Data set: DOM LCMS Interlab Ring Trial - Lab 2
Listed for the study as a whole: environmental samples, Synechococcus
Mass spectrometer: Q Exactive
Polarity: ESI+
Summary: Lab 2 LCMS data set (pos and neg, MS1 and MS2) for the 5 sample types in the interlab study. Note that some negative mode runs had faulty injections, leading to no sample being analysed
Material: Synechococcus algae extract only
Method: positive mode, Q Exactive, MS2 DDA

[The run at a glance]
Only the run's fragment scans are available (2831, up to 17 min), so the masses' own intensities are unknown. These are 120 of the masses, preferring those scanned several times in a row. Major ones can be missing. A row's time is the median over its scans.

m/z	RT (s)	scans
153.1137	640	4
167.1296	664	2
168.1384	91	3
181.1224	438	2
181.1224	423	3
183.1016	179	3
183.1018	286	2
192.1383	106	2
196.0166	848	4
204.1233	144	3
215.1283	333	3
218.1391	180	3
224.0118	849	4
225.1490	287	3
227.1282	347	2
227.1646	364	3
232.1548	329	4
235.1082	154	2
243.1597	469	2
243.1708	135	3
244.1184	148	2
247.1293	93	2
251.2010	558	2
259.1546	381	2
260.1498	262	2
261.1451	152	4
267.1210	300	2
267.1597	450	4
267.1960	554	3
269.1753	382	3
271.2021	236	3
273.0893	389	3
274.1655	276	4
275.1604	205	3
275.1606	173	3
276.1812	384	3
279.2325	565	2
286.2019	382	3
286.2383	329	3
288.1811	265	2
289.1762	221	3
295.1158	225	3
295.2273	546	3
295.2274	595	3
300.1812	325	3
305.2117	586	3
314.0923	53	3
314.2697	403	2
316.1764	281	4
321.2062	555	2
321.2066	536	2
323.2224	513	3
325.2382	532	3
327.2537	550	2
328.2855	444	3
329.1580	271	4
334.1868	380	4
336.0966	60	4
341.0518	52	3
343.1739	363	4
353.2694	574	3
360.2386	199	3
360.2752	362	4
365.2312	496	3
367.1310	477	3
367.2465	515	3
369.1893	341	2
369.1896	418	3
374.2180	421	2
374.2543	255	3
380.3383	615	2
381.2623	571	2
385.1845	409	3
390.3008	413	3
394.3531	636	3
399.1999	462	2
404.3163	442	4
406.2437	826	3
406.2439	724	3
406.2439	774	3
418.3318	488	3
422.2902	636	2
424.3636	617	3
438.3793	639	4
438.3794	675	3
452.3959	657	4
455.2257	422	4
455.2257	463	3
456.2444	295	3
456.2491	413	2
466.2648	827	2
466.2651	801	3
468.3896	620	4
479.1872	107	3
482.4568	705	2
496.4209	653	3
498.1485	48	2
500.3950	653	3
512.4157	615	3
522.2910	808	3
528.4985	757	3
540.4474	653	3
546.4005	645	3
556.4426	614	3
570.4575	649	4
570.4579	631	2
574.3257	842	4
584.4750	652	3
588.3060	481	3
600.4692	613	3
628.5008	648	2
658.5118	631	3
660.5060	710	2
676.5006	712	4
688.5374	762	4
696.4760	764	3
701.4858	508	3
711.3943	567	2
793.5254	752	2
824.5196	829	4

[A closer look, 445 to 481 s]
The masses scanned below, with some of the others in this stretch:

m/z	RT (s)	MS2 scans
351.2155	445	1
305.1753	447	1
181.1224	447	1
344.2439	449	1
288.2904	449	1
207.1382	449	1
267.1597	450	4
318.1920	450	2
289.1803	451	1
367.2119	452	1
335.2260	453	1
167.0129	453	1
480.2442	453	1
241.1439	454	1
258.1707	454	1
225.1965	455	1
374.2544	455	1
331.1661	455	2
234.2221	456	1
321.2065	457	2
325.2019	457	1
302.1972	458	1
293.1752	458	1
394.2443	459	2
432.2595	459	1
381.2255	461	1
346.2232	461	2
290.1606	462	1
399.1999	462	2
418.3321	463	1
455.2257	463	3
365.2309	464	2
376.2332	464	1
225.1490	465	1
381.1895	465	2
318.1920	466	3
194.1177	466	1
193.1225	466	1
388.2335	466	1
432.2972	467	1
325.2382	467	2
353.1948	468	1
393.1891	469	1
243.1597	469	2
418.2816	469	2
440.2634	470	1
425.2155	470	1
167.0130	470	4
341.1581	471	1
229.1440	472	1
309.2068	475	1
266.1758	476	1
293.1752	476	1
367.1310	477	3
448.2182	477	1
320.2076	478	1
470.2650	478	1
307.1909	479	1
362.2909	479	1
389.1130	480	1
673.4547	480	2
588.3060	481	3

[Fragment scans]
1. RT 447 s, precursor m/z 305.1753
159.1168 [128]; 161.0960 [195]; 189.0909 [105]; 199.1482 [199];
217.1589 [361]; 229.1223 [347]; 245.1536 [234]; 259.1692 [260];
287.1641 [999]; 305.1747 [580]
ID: C18H25O4+; most likely C18H24O4 as [M+H]+. No structure assigned.
Assigned peaks:
- 305.1747 precursor
- 287.1641 C18H23O3+ (loss of H2O)
- 259.1692 C17H23O2+ (loss of CH2O2)
- 245.1536 C16H21O2+ (loss of C2H4O2)
- 229.1223 C15H17O2+ (loss of C3H8O2)
- 217.1589 C15H21O+ (loss of C3H4O3)
- 199.1482 C15H19+
- 189.0909 C12H13O2+
- 161.0960 C11H13O+
- 159.1168 C12H15+

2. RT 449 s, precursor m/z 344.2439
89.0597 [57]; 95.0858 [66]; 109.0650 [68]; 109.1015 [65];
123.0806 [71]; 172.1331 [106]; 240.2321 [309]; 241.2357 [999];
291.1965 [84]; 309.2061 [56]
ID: Ion formula C18H34NO5+; adduct and structure open.

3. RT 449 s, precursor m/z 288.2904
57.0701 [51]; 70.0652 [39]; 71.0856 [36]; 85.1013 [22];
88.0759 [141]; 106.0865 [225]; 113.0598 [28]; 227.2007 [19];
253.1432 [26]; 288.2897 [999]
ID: Ion formula C17H38NO2+; adduct and structure open.
Assigned peaks:
- 288.2897 precursor
- 85.1013 C6H13+
- 71.0856 C5H11+
- 57.0701 C4H9+

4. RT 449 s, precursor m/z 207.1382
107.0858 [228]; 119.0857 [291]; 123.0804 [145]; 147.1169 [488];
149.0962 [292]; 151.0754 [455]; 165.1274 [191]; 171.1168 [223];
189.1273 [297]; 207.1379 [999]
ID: C13H19O2+; most likely C13H18O2 as [M+H]+. No structure assigned.
Assigned peaks:
- 207.1379 precursor
- 189.1273 C13H17O+ (loss of H2O)
- 171.1168 C13H15+ (loss of 2 H2O)
- 165.1274 C11H17O+ (loss of C2H2O)
- 151.0754 C9H11O2+ (loss of C4H8)
- 149.0962 C10H13O+ (loss of C3H6O)
- 147.1169 C11H15+ (loss of C2H4O2)
- 119.0857 C9H11+ (loss of C4H8O2)
- 107.0858 C8H11+

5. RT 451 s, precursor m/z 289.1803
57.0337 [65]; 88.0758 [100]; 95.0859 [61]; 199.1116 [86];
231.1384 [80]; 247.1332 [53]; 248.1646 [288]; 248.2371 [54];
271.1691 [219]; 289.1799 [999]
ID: Ion formula C18H25O3+; adduct and structure open.
Assigned peaks:
- 289.1799 precursor
- 271.1691 C18H23O2+ (loss of H2O)
- 247.1332 C15H19O3+ (loss of C3H6)
- 231.1384 C15H19O2+ (loss of C3H6O)
- 199.1116 C14H15O+ (loss of C4H10O2)
- 95.0859 C7H11+
- 57.0337 C3H5O+

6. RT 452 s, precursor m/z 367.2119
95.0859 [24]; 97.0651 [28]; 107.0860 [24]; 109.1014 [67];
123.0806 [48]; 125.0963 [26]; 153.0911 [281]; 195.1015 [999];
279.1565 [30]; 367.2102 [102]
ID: Ion formula C20H31O6+; adduct and structure open.
Assigned peaks:
- 367.2102 precursor
- 195.1015 C11H15O3+
- 153.0911 C9H13O2+
- 109.1014 C8H13+

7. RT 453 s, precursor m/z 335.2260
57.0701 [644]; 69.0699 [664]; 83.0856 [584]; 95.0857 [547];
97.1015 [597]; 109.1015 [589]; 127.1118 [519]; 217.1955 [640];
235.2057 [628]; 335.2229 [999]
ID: Candidate ion formulas, none certain: C17H35O4S+ 0.90. If right, neutral C17H34O4S, [M+H]+. If C17H35O4S+: assigned product ions: 235.2057 C16H27O+, 217.1955 C16H25+, 127.1118 C8H15O+, 109.1015 C8H13+, 97.1015 C7H13+, 95.0857 C7H11+, 83.0856 C6H11+, 69.0699 C5H9+, 57.0701 C4H9+.

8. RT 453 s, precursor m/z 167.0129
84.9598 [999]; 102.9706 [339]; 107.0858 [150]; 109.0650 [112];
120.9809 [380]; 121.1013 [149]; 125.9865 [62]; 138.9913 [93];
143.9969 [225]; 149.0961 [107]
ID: Likely inorganic or metal-containing ion.

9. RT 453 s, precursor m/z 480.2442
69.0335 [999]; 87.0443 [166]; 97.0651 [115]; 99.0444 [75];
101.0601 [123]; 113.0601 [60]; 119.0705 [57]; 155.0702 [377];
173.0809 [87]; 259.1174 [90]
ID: C21H38NO11+; most likely C21H34O11 as [M+NH4]+. No structure assigned.
Assigned peaks:
- 259.1174 C12H19O6+
- 173.0809 C8H13O4+
- 155.0702 C8H11O3+
- 119.0705 C5H11O3+
- 113.0601 C6H9O2+
- 101.0601 C5H9O2+
- 99.0444 C5H7O2+
- 97.0651 C6H9O+
- 87.0443 C4H7O2+
- 69.0335 C4H5O+
Ranked candidates for C21H34O11 [M+NH4]+:
- COC(=O)CC(C)OC(=O)CC(C)OC(=O)CC(C)OC(=O)CC(C)OC(=O)CC(C)O (in silico), p=20%
- other, p=80%

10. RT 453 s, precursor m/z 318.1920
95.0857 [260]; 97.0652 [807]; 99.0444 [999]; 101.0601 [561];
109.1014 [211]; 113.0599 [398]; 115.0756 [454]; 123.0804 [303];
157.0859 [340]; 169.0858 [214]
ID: Ion formula C15H28NO6+; adduct and structure open.
Assigned peaks:
- 169.0858 C9H13O3+
- 157.0859 C8H13O3+
- 115.0756 C6H11O2+
- 113.0599 C6H9O2+
- 109.1014 C8H13+
- 101.0601 C5H9O2+
- 99.0444 C5H7O2+
- 97.0652 C6H9O+
- 95.0857 C7H11+

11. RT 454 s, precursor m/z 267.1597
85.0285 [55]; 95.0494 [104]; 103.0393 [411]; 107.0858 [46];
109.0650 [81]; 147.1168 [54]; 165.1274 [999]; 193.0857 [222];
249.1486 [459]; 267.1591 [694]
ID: Ion formula C15H23O4+; adduct and structure open.
Assigned peaks:
- 267.1591 precursor
- 249.1486 C15H21O3+ (loss of H2O)
- 193.0857 C11H13O3+ (loss of C4H10O)
- 165.1274 C11H17O+
- 147.1168 C11H15+
- 109.0650 C7H9O+
- 107.0858 C8H11+
- 103.0393 C4H7O3+
- 95.0494 C6H7O+
- 85.0285 C4H5O2+

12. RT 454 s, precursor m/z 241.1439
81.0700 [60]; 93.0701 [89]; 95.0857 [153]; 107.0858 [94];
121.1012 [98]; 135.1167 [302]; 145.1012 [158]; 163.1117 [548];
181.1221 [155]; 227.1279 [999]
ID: C13H21O4+; most likely C13H20O4 as [M+H]+. No structure assigned.
Assigned peaks:
- 227.1279 C12H19O4+ (loss of CH2)
- 181.1221 C11H17O2+ (loss of C2H4O2)
- 163.1117 C11H15O+ (loss of C2H6O3)
- 145.1012 C11H13+
- 135.1167 C10H15+
- 107.0858 C8H11+
- 95.0857 C7H11+
- 93.0701 C7H9+
- 81.0700 C6H9+

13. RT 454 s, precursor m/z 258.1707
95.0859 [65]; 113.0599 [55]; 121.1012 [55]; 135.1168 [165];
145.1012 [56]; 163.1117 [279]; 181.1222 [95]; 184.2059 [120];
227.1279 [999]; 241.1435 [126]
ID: Comes out with scan 12, and the two masses fit one molecule, C13H20O4, as [M+H]+ there and [M+NH4]+ here. That would make the ion C13H24NO4+.
Assigned peaks:
- 241.1435 C13H21O4+ (loss of NH3)
- 227.1279 C12H19O4+ (loss of CH5N)
- 181.1222 C11H17O2+ (loss of C2H7NO2)
- 163.1117 C11H15O+
- 145.1012 C11H13+
- 135.1168 C10H15+
- 113.0599 C6H9O2+
- 95.0859 C7H11+

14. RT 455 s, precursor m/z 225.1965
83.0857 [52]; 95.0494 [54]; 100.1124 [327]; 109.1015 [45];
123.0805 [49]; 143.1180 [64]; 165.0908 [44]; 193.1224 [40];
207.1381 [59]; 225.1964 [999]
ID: Tentatively Dicyclohexylurea, O=C(NC1CCCCC1)NC1CCCCC1 or a related isomer (C13H24N2O, [M+H]+).
Assigned peaks:
- 225.1964 precursor
- 143.1180 C7H15N2O+ (loss of C6H10)
- 109.1015 C8H13+
- 100.1124 C6H14N+
- 95.0494 C6H7O+
- 83.0857 C6H11+
Ranked candidates for C13H24N2O [M+H]+:
- Dicyclohexylurea, O=C(NC1CCCCC1)NC1CCCCC1, p=43%
- other, p=57%

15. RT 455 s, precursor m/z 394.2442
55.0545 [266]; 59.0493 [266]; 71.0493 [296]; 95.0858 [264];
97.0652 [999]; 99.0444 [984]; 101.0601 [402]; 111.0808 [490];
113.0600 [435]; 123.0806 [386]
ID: C18H36NO8+; most likely C18H32O8 as [M+NH4]+. No structure assigned.
Assigned peaks:
- 113.0600 C6H9O2+
- 111.0808 C7H11O+
- 101.0601 C5H9O2+
- 99.0444 C5H7O2+
- 97.0652 C6H9O+
- 95.0858 C7H11+
- 71.0493 C4H7O+
- 59.0493 C3H7O+
- 55.0545 C4H7+

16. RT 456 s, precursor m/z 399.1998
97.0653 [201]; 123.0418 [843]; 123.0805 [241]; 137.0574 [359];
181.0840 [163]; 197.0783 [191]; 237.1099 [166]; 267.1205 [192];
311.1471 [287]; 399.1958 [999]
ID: Appears at about the same time as scan 15, and together they fit one molecule, C18H32O8, as [M+NH4]+ there and [M+Na]+ here. From this scan alone: By mass alone: 97.0653 C6H9O+. Candidate ion formulas, none certain: C18H32NaO8+ 0.23.

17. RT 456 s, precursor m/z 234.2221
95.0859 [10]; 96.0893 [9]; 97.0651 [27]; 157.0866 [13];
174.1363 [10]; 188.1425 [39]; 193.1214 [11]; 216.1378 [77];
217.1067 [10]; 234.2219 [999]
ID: By mass alone: 95.0859 C7H11+.

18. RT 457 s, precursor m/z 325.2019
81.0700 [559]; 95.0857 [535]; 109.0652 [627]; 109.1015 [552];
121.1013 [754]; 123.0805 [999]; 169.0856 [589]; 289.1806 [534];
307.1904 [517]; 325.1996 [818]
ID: Ion formula C18H29O5+; adduct and structure open.
Assigned peaks:
- 325.1996 precursor
- 307.1904 C18H27O4+ (loss of H2O)
- 289.1806 C18H25O3+ (loss of 2 H2O)
- 169.0856 C9H13O3+
- 109.1015 C8H13+
- 109.0652 C7H9O+
- 95.0857 C7H11+
- 81.0700 C6H9+

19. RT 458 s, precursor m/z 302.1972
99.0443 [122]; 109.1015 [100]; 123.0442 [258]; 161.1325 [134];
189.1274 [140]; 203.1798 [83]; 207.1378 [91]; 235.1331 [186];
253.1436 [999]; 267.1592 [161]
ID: C15H28NO5+; most likely C15H24O5 as [M+NH4]+. No structure assigned.
Assigned peaks:
- 267.1592 C15H23O4+ (loss of H2O + NH3)
- 253.1436 C14H21O4+
- 235.1331 C14H19O3+
- 207.1378 C13H19O2+
- 189.1274 C13H17O+
- 161.1325 C12H17+
- 123.0442 C7H7O2+
- 109.1015 C8H13+
- 99.0443 C5H7O2+

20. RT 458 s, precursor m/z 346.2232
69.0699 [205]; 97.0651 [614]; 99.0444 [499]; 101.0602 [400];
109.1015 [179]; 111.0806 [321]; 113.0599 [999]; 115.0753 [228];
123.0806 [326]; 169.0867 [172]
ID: Ion formula C17H32NO6+; adduct and structure open.
Assigned peaks:
- 169.0867 C9H13O3+
- 115.0753 C6H11O2+
- 113.0599 C6H9O2+
- 111.0806 C7H11O+
- 109.1015 C8H13+
- 101.0602 C5H9O2+
- 99.0444 C5H7O2+
- 97.0651 C6H9O+
- 69.0699 C5H9+

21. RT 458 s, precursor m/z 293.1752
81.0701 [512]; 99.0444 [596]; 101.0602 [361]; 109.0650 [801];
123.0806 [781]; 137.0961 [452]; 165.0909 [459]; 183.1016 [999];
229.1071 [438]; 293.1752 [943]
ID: Ion formula C17H25O4+; adduct and structure open.
Assigned peaks:
- 293.1752 precursor
- 183.1016 C10H15O3+
- 165.0909 C10H13O2+
- 109.0650 C7H9O+
- 101.0602 C5H9O2+
- 99.0444 C5H7O2+
- 81.0701 C6H9+

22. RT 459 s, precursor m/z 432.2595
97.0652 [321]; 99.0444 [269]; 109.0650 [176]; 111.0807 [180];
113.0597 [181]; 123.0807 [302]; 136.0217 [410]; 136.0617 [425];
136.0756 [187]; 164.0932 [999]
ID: Best ion formula, uncertain: C21H38NO8+. This scan alone may not settle the call.
Assigned peaks:
- 113.0597 C6H9O2+
- 111.0807 C7H11O+
- 109.0650 C7H9O+
- 99.0444 C5H7O2+
- 97.0652 C6H9O+

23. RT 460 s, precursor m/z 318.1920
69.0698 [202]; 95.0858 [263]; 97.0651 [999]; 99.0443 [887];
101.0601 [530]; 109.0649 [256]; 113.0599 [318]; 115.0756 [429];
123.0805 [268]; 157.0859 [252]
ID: Ion formula C15H28NO6+; adduct and structure open.
Assigned peaks:
- 157.0859 C8H13O3+
- 115.0756 C6H11O2+
- 113.0599 C6H9O2+
- 109.0649 C7H9O+
- 101.0601 C5H9O2+
- 99.0443 C5H7O2+
- 97.0651 C6H9O+
- 95.0858 C7H11+
- 69.0698 C5H9+

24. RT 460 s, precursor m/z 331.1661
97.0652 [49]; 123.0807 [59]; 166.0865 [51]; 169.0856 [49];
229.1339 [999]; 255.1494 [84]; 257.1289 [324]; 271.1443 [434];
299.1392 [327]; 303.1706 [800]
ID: C18H23N2O4+; most likely C18H22N2O4 as [M+H]+. No structure assigned.
Assigned peaks:
- 303.1706 C17H23N2O3+ (loss of CO)
- 299.1392 C17H19N2O3+ (loss of CH4O)
- 271.1443 C16H19N2O2+ (loss of C2H4O2)
- 257.1289 C15H17N2O2+ (loss of C3H6O2)
- 255.1494 C16H19N2O+ (loss of C2H4O3)
- 229.1339 C14H17N2O+
- 169.0856 C9H13O3+
- 166.0865 C9H12NO2+
- 97.0652 C6H9O+

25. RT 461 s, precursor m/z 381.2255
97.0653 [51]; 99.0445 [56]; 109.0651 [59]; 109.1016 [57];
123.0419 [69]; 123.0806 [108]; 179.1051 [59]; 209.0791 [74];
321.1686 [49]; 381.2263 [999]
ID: Best ion formula, uncertain: C19H34NaO6+.
Assigned peaks:
- 381.2263 precursor
- 321.1686 C16H26NaO5+ (loss of C3H8O)
- 209.0791 C9H14NaO4+
- 179.1051 C9H16NaO2+
- 123.0419 C5H8NaO2+
- 109.1016 C8H13+
- 109.0651 C7H9O+
- 99.0445 C5H7O2+
- 97.0653 C6H9O+

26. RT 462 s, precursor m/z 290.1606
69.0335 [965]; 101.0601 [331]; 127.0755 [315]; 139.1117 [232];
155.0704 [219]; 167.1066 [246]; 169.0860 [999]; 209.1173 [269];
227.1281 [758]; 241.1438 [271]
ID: Best ion formula, uncertain: C13H24NO6+.
Assigned peaks:
- 227.1281 C12H19O4+ (loss of CH5NO2)
- 209.1173 C12H17O3+
- 169.0860 C9H13O3+
- 167.1066 C10H15O2+
- 155.0704 C8H11O3+
- 139.1117 C9H15O+
- 127.0755 C7H11O2+
- 101.0601 C5H9O2+
- 69.0335 C4H5O+

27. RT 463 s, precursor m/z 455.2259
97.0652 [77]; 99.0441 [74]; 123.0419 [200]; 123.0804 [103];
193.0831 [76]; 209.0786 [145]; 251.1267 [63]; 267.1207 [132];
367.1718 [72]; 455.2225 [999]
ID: By mass alone: 99.0441 C5H7O2+, 97.0652 C6H9O+. Candidate ion formulas, none certain: C21H36NaO9+ 0.22.

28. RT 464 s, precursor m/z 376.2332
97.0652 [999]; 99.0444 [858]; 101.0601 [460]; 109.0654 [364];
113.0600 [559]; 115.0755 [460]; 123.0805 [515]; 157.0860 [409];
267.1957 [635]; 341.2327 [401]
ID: C18H34NO7+; most likely C18H30O7 as [M+NH4]+. No structure assigned.
Assigned peaks:
- 267.1957 C16H27O3+
- 157.0860 C8H13O3+
- 115.0755 C6H11O2+
- 113.0600 C6H9O2+
- 109.0654 C7H9O+
- 101.0601 C5H9O2+
- 99.0444 C5H7O2+
- 97.0652 C6H9O+

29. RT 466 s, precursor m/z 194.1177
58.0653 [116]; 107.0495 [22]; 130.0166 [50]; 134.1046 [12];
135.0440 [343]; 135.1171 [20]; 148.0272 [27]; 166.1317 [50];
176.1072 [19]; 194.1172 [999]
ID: Tentatively (4-carboxyphenyl)methyl-trimethylazanium, C[N+](C)(C)Cc1ccc(C(=O)O)cc1 or a related isomer (C11H16NO2, [M]+).
Assigned peaks:
- 194.1172 precursor
- 176.1072 C11H14NO+ (loss of H2O)
- 135.1171 C10H15+ (loss of CHNO2)
- 135.0440 C8H7O2+ (loss of C3H9N)
- 107.0495 C7H7O+ (loss of C4H9NO)
- 58.0653 C3H8N+
Ranked candidates for C11H16NO2 [M]+:
- (4-carboxyphenyl)methyl-trimethylazanium, C[N+](C)(C)Cc1ccc(C(=O)O)cc1, p=33%
- (3-carboxyphenyl)methyl-trimethylazanium, C[N+](C)(C)Cc1cccc(C(=O)O)c1, p=6%
- other, p=61%

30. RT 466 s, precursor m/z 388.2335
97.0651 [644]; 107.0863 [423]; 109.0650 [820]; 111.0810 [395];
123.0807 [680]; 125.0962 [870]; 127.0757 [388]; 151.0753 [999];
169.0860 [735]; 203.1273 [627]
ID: Best ion formula, uncertain: C19H34NO7+.
Assigned peaks:
- 203.1273 C10H19O4+
- 169.0860 C9H13O3+
- 151.0753 C9H11O2+
- 127.0757 C7H11O2+
- 111.0810 C7H11O+
- 109.0650 C7H9O+
- 107.0863 C8H11+
- 97.0651 C6H9O+

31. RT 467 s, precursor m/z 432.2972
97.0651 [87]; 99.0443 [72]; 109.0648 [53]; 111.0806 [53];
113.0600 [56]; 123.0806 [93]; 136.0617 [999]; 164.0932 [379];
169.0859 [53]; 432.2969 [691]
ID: C23H38N5O3+; most likely C23H37N5O3 as [M+H]+. No structure assigned.
Assigned peaks:
- 432.2969 precursor
- 169.0859 C9H13O3+
- 164.0932 C7H10N5+
- 136.0617 C5H6N5+
- 113.0600 C6H9O2+
- 111.0806 C7H11O+
- 109.0648 C7H9O+
- 99.0443 C5H7O2+
- 97.0651 C6H9O+
Ranked candidates for C23H37N5O3 [M+H]+:
- O=C(O)CCCCCCCCCCCCCCCCC(=O)Nc1ncnc2nc[nH]c12 (in silico), p=14%
- 10-(6-aminopurin-9-yl)-8-oxooctadecanoic acid, CCCCCCCCC(CC(=O)CCCCCCC(=O)O)n1cnc2c(N)ncnc21, p=11%
- 9-(6-aminopurin-9-yl)-8-oxooctadecanoic acid, CCCCCCCCCC(C(=O)CCCCCCC(=O)O)n1cnc2c(N)ncnc21, p=7%
- other, p=68%

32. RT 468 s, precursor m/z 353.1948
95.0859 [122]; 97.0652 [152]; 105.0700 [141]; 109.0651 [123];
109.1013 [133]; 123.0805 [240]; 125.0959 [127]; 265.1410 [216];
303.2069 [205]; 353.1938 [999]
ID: By mass alone: 109.1013 C8H13+, 109.0651 C7H9O+, 105.0700 C8H9+, 97.0652 C6H9O+, 95.0859 C7H11+.

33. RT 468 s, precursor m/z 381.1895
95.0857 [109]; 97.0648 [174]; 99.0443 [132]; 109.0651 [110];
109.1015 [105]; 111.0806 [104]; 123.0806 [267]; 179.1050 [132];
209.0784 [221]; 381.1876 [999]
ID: C18H30NaO7+; most likely C18H30O7 as [M+Na]+. No structure assigned. This ion alone may not settle the call.
Assigned peaks:
- 381.1876 precursor
- 209.0784 C9H14NaO4+
- 179.1050 C9H16NaO2+
- 111.0806 C7H11O+
- 109.1015 C8H13+
- 109.0651 C7H9O+
- 99.0443 C5H7O2+
- 97.0648 C6H9O+
- 95.0857 C7H11+

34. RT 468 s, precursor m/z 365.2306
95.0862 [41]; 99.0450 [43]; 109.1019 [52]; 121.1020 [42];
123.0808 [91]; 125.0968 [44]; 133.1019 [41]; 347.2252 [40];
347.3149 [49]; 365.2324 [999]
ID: By mass alone: 133.1019 C10H13+, 109.1019 C8H13+, 95.0862 C7H11+.

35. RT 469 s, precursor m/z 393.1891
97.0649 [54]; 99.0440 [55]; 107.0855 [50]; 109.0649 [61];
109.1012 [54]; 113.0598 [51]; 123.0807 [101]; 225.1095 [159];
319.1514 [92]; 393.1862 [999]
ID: By mass alone: 113.0598 C6H9O2+, 109.1012 C8H13+, 109.0649 C7H9O+, 107.0855 C8H11+, 99.0440 C5H7O2+, 97.0649 C6H9O+. Candidate ion formulas, none certain: C19H30NaO7+ 0.11.

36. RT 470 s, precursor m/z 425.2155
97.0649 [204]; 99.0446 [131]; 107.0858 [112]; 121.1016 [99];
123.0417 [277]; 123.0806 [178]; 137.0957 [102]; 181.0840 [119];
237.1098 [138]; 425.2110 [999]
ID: By mass alone: 107.0858 C8H11+, 99.0446 C5H7O2+, 97.0649 C6H9O+. Candidate ion formulas, none certain: C20H34NaO8+ 0.20.

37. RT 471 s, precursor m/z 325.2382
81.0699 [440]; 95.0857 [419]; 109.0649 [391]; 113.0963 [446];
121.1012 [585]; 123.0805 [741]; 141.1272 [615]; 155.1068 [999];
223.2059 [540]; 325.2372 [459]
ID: Best ion formula, uncertain: C19H33O4+.
Assigned peaks:
- 325.2372 precursor
- 223.2059 C15H27O+
- 155.1068 C9H15O2+
- 141.1272 C9H17O+
- 113.0963 C7H13O+
- 109.0649 C7H9O+
- 95.0857 C7H11+
- 81.0699 C6H9+

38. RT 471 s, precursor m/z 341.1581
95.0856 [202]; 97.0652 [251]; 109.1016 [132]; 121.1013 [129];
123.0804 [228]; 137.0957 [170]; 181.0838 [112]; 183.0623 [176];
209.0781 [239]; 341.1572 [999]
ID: Best ion formula, uncertain: C15H26NaO7+. This ion alone may not settle the call.
Assigned peaks:
- 341.1572 precursor
- 209.0781 C9H14NaO4+
- 183.0623 C7H12NaO4+
- 181.0838 C8H14NaO3+
- 109.1016 C8H13+
- 97.0652 C6H9O+
- 95.0856 C7H11+

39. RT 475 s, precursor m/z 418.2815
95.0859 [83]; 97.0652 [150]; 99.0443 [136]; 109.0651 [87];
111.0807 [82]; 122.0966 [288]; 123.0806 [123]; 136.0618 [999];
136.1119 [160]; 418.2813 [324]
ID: Best ion formula, uncertain: C22H36N5O3+. This scan alone may not settle the call.
Assigned peaks:
- 418.2813 precursor
- 136.1119 C9H14N+
- 136.0618 C5H6N5+
- 122.0966 C8H12N+
- 111.0807 C7H11O+
- 109.0651 C7H9O+
- 99.0443 C5H7O2+
- 97.0652 C6H9O+
- 95.0859 C7H11+

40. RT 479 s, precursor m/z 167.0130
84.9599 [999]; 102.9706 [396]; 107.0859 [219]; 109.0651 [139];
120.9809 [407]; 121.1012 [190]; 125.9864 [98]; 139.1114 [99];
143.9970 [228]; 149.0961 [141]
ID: Likely inorganic or metal-containing ion.

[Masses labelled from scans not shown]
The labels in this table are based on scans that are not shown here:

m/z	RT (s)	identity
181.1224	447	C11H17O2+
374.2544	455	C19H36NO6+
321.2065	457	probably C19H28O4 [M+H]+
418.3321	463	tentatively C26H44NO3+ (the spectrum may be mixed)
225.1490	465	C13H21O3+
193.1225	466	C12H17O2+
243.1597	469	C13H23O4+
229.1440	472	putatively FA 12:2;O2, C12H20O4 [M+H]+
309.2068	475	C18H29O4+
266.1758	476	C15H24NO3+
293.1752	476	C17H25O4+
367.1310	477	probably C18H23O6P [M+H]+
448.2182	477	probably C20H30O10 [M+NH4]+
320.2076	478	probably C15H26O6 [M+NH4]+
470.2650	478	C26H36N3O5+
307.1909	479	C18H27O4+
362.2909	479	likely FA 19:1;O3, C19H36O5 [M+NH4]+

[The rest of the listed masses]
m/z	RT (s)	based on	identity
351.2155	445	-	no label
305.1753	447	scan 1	probably C18H24O4 [M+H]+
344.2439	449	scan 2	probably C18H34NO5+
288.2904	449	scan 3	C17H38NO2+
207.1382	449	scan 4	probably C13H18O2 [M+H]+
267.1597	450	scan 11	C15H23O4+
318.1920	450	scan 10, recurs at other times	C15H28NO6+ (perhaps background, or a peak's tail)
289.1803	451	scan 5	C18H25O3+
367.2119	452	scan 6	C20H31O6+
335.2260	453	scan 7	no label
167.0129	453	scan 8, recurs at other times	probably an inorganic or metal-containing ion (perhaps background, or a peak's tail)
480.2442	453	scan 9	probably C21H34O11 [M+NH4]+
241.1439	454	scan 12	probably C13H20O4 [M+H]+
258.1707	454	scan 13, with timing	probably [M+NH4]+ of the molecule that gives 241.1439 (C13H20O4)
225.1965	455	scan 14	tentatively Dicyclohexylurea or an isomer, C13H24N2O [M+H]+, usually a lab contaminant
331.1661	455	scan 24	probably C18H22N2O4 [M+H]+
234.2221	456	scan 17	no label
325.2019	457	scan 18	C18H29O5+
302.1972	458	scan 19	probably C15H24O5 [M+NH4]+
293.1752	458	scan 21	C17H25O4+
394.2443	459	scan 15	probably C18H32O8 [M+NH4]+
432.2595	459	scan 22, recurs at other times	tentatively C21H38NO8+ (perhaps background, or a peak's tail)
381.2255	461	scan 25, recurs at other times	tentatively C19H34NaO6+ (perhaps background, or a peak's tail)
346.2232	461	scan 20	C17H32NO6+
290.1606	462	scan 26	tentatively C13H24NO6+
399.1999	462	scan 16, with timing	probably [M+Na]+ of the molecule that gives 394.2443 (C18H32O8)
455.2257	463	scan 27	no label
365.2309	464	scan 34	no label
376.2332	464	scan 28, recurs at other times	probably C18H30O7 [M+NH4]+ (perhaps background, or a peak's tail)
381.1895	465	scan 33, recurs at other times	probably C18H30O7 [M+Na]+ (perhaps background, or a peak's tail)
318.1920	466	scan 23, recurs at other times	C15H28NO6+ (perhaps background, or a peak's tail)
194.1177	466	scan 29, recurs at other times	tentatively (4-carboxyphenyl)methyl-trimethylazanium or an isomer, C11H16NO2 [M]+, usually a lab contaminant (perhaps background, or a peak's tail)
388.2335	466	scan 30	tentatively C19H34NO7+
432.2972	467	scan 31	probably C23H37N5O3 [M+H]+
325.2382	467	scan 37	tentatively C19H33O4+
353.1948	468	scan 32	no label
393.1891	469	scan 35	no label
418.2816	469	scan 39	tentatively C22H36N5O3+
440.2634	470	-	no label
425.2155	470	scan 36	no label
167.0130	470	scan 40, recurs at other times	probably an inorganic or metal-containing ion (perhaps background, or a peak's tail)
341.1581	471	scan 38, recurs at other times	tentatively C15H26NaO7+ (perhaps background, or a peak's tail)
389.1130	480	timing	probably [M+Na]+ of the molecule that gives 367.1310 (C18H23O6P)
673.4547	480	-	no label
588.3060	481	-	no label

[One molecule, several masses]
- At 454 s, 2 masses probably come from one molecule, C13H20O4: 241.1439 [M+H]+ and 258.1707 [M+NH4]+.
- At 459 s, 2 masses probably come from one molecule, C18H32O8: 394.2443 [M+NH4]+ and 399.1999 [M+Na]+.
- At 477 s, 2 masses probably come from one molecule, C18H23O6P: 367.1310 [M+H]+ and 389.1130 [M+Na]+.